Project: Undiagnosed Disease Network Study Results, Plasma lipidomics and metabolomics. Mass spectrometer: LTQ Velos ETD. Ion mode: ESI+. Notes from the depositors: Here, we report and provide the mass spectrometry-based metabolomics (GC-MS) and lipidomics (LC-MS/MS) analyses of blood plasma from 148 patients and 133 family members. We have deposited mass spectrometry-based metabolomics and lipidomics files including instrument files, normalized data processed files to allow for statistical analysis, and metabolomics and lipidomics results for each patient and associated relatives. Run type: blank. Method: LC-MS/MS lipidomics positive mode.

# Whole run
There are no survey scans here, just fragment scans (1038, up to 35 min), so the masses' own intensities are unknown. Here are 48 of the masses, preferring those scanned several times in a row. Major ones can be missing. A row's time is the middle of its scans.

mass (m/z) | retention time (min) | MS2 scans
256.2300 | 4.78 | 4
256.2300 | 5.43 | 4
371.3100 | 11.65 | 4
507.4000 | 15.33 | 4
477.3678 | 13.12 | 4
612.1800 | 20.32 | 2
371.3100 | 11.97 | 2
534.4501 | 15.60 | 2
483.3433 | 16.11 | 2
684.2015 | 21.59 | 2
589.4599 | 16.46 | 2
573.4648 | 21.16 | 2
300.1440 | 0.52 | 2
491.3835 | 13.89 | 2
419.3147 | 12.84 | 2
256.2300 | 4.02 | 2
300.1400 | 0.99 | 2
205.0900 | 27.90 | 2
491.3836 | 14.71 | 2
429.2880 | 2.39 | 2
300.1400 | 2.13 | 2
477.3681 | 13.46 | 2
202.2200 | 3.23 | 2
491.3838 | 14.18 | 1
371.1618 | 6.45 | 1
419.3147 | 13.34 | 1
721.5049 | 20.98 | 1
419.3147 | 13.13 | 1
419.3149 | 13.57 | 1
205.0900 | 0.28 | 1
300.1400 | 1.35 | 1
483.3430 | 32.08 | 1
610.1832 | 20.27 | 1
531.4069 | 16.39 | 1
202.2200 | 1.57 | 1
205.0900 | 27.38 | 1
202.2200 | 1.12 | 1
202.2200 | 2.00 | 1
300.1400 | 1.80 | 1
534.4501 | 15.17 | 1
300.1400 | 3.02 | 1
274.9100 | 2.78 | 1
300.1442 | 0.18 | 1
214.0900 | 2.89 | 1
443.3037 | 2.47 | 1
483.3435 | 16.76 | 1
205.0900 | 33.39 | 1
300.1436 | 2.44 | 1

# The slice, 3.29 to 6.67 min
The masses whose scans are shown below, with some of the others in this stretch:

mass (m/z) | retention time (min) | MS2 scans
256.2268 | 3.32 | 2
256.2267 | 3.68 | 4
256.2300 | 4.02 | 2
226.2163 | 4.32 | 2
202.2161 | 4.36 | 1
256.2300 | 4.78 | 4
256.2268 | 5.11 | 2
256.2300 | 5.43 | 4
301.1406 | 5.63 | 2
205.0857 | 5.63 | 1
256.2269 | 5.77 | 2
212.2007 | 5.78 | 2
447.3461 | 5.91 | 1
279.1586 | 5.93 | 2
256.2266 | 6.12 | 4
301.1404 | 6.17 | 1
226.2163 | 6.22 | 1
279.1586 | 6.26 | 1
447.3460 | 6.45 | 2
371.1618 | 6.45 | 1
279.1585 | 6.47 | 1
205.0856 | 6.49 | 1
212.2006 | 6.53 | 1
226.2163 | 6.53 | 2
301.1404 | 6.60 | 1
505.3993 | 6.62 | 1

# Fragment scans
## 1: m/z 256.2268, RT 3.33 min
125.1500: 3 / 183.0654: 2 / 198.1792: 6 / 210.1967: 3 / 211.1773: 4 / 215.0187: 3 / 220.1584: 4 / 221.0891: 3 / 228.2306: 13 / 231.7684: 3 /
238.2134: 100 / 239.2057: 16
Tentative composition C15H30NO2+.

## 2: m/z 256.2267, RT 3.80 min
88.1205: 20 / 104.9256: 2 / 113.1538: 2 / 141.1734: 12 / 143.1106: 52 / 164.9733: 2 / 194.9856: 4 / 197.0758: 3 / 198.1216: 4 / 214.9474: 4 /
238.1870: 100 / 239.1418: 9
Tentative composition C15H30NO2+. A better scan would help confirm this. Some main peaks are unassigned, so the spectrum may be mixed.

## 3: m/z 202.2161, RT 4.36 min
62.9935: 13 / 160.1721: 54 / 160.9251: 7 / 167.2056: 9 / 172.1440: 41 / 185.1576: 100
Tentative composition C12H28NO+. Some main peaks are unassigned, so the spectrum may be mixed.

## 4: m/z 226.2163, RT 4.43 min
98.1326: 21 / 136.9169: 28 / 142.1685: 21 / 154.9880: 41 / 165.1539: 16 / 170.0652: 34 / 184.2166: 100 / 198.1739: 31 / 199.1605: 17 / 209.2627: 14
Tentative composition C14H28NO+. This ion alone may not settle the call. Some main peaks are unassigned, so the spectrum may be mixed.

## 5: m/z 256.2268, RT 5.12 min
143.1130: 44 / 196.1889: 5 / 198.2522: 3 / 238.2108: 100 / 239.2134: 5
Tentative composition C15H30NO2+. Some main peaks are unassigned, so the spectrum may be mixed.

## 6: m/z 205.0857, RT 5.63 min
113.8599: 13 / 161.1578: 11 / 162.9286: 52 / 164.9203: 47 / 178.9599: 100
Reads as inorganic or metal-containing ion. A better scan would help confirm this. Confidence 0.78.

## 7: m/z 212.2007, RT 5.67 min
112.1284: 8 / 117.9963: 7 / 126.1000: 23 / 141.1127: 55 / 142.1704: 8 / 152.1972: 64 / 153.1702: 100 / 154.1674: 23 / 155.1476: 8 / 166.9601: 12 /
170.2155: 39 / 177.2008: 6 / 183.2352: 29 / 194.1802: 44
Tentative composition C13H26NO+. A better scan would help confirm this. Some main peaks are unassigned, so the spectrum may be mixed.

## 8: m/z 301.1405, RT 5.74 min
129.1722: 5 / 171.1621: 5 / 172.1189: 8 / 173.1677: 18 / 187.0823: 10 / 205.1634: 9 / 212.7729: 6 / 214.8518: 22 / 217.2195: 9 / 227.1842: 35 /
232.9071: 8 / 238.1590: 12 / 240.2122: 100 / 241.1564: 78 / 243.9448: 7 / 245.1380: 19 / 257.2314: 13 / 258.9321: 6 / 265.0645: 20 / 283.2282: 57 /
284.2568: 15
Tentative composition C16H22NaO4+. A better scan would help confirm this. Some main peaks are unassigned, so the spectrum may be mixed.

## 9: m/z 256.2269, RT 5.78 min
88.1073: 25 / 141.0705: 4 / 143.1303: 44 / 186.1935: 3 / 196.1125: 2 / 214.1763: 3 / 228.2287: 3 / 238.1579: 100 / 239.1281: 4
Tentative composition C15H30NO2+. Some main peaks are unassigned, so the spectrum may be mixed.

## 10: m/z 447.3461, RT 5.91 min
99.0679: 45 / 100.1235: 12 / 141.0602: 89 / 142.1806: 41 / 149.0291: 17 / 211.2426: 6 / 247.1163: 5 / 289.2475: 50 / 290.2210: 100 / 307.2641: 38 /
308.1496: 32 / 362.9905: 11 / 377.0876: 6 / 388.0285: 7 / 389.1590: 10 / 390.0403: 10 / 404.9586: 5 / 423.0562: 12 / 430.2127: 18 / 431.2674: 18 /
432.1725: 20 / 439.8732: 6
Tentative composition C28H47O4+. Some main peaks are unassigned, so the spectrum may be mixed.

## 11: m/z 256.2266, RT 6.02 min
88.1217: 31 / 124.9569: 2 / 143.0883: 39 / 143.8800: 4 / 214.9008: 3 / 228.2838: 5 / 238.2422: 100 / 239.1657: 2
Tentative composition C15H30NO2+. Some main peaks are unassigned, so the spectrum may be mixed.

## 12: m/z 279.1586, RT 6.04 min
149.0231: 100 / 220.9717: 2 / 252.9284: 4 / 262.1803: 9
Ion C16H23O4+, likely [M+H]+ of C16H22O4; structure open. Confidence 0.91. Class: Benzene and substituted derivatives. A better scan would help confirm this.
Fragment ions: 149.0231 C8H5O3+

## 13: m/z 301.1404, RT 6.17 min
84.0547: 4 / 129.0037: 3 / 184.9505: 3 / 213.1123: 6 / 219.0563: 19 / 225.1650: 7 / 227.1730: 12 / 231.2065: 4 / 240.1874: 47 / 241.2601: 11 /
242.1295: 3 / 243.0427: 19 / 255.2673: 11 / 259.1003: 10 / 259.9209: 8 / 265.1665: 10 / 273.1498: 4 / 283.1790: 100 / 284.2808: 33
Ion formula C16H22NaO4+; adduct and structure open. This ion alone may not settle the call. Some main peaks are unassigned, so the spectrum may be mixed.

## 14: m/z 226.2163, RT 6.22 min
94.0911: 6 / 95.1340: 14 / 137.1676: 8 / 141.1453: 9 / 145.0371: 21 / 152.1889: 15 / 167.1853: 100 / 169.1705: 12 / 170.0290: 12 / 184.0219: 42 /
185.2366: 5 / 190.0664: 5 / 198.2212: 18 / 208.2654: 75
Mass differences fit CO to 198.2212.

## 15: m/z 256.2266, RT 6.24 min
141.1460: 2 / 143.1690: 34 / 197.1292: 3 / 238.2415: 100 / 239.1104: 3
Tentative composition C15H30NO2+. A better scan would help confirm this. Some main peaks are unassigned, so the spectrum may be mixed.

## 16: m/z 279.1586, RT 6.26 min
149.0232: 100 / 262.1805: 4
Ion C16H23O4+, likely [M+H]+ of C16H22O4; structure open. Confidence 0.81. Class: Benzene and substituted derivatives.
Fragment ions: 149.0232 C8H5O3+
Candidates for C16H22O4 [M+H]+, with the chance of each: Dibutyl phthalate, CCCCOC(=O)c1ccccc1C(=O)OCCCC (26%); Octyl hydrogen phthalate, CCCCCCCCOC(=O)c1ccccc1C(=O)O (7%); Diisobutyl phthalate, CC(C)COC(=O)c1ccccc1C(=O)OCC(C)C (6%); none of these (61%)

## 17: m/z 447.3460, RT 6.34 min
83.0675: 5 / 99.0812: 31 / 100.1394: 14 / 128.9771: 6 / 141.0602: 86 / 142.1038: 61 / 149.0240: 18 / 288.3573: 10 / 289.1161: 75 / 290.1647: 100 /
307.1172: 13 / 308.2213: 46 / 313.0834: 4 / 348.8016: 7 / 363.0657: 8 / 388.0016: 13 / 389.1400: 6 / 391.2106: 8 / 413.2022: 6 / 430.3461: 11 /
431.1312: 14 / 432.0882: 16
Tentative composition C28H47O4+. Some main peaks are unassigned, so the spectrum may be mixed.

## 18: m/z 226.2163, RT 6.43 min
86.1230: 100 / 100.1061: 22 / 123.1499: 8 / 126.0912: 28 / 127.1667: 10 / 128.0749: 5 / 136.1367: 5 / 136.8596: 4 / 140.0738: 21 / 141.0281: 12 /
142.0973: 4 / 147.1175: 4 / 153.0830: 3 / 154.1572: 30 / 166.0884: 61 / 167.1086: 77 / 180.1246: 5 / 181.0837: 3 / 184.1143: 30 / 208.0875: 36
Tentative composition C14H28NO+. A better scan would help confirm this. Some main peaks are unassigned, so the spectrum may be mixed.

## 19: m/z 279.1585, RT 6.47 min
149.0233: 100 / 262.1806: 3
Ion C16H23O4+, likely [M+H]+ of C16H22O4; structure open. Confidence 0.83. Class: Benzene and substituted derivatives.
Fragment ions: 149.0233 C8H5O3+
Candidates for C16H22O4 [M+H]+, with the chance of each: Dibutyl phthalate, CCCCOC(=O)c1ccccc1C(=O)OCCCC (26%); Octyl hydrogen phthalate, CCCCCCCCOC(=O)c1ccccc1C(=O)O (6%); Diisobutyl phthalate, CC(C)COC(=O)c1ccccc1C(=O)OCC(C)C (6%); none of these (62%)

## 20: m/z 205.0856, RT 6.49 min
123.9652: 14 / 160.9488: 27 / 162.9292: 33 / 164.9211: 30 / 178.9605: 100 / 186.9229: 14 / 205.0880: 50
Reads as inorganic or metal-containing ion. Confidence 0.80.

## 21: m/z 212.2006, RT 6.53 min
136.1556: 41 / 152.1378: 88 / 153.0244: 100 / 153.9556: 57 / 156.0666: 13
Tentative composition C13H26NO+. Some main peaks are unassigned, so the spectrum may be mixed.

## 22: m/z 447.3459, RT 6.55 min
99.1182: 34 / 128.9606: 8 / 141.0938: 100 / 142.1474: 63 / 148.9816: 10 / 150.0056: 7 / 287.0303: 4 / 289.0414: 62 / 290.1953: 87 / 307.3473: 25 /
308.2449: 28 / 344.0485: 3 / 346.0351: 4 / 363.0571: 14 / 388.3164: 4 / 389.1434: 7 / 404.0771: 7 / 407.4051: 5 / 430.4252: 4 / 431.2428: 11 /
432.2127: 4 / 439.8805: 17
Tentative composition C28H47O4+. Some main peaks are unassigned, so the spectrum may be mixed.

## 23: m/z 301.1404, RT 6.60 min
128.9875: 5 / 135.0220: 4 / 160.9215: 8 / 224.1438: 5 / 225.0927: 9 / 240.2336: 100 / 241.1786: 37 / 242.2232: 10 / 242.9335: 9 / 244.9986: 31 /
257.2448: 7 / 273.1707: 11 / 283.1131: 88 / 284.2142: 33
Ion formula C16H22NaO4+; adduct and structure open. This ion alone may not settle the call. Some main peaks are unassigned, so the spectrum may be mixed.

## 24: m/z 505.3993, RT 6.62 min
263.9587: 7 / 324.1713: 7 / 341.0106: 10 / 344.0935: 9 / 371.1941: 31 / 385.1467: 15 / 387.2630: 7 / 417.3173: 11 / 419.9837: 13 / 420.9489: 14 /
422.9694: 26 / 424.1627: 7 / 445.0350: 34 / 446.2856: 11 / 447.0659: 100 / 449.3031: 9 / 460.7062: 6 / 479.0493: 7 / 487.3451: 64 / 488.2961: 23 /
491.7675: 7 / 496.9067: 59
Tentative composition C30H53N2O4+. A better scan would help confirm this. Some main peaks are unassigned, so the spectrum may be mixed.

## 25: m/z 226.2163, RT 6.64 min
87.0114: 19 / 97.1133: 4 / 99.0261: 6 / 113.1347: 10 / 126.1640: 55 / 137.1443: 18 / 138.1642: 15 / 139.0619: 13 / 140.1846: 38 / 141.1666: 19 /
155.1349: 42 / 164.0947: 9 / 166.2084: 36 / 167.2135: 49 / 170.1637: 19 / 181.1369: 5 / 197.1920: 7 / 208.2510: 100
Tentative composition C14H28NO+. A better scan would help confirm this. Some main peaks are unassigned, so the spectrum may be mixed.

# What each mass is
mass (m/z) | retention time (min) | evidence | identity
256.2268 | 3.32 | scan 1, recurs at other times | tentatively C15H30NO2+ (perhaps background, or a peak's tail)
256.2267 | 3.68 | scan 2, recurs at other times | tentatively C15H30NO2+ (the spectrum may be mixed) (perhaps background, or a peak's tail)
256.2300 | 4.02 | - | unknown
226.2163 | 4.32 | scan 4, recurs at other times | tentatively C14H28NO+ (the spectrum may be mixed) (perhaps background, or a peak's tail)
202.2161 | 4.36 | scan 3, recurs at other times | tentatively C12H28NO+ (the spectrum may be mixed) (perhaps background, or a peak's tail)
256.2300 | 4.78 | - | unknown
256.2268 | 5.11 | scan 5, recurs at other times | tentatively C15H30NO2+ (the spectrum may be mixed) (perhaps background, or a peak's tail)
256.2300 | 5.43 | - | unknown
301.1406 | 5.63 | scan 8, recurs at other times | tentatively C16H22NaO4+ (the spectrum may be mixed) (perhaps background, or a peak's tail)
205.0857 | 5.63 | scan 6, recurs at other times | probably an inorganic or metal-containing ion (perhaps background, or a peak's tail)
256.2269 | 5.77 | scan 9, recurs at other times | tentatively C15H30NO2+ (the spectrum may be mixed) (perhaps background, or a peak's tail)
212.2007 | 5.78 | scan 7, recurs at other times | tentatively C13H26NO+ (the spectrum may be mixed) (perhaps background, or a peak's tail)
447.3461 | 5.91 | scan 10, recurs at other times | tentatively C28H47O4+ (the spectrum may be mixed) (perhaps background, or a peak's tail)
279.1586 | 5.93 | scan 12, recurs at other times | probably C16H22O4 [M+H]+ (perhaps background, or a peak's tail)
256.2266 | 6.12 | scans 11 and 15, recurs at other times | tentatively C15H30NO2+ (the spectrum may be mixed) (perhaps background, or a peak's tail)
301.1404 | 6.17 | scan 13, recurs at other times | probably C16H22NaO4+ (the spectrum may be mixed) (perhaps background, or a peak's tail)
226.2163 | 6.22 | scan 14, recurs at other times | unknown (perhaps background, or a peak's tail)
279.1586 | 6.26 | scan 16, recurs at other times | probably C16H22O4 [M+H]+ (perhaps background, or a peak's tail)
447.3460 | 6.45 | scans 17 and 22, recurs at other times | tentatively C28H47O4+ (the spectrum may be mixed) (perhaps background, or a peak's tail)
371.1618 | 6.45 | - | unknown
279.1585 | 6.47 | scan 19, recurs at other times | probably C16H22O4 [M+H]+ (perhaps background, or a peak's tail)
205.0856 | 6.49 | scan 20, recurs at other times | probably an inorganic or metal-containing ion (perhaps background, or a peak's tail)
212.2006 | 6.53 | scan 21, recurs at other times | tentatively C13H26NO+ (the spectrum may be mixed) (perhaps background, or a peak's tail)
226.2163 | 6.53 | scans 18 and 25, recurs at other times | tentatively C14H28NO+ (the spectrum may be mixed) (perhaps background, or a peak's tail)
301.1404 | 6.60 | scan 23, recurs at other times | probably C16H22NaO4+ (the spectrum may be mixed) (perhaps background, or a peak's tail)
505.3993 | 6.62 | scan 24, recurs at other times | tentatively C30H53N2O4+ (the spectrum may be mixed) (perhaps background, or a peak's tail)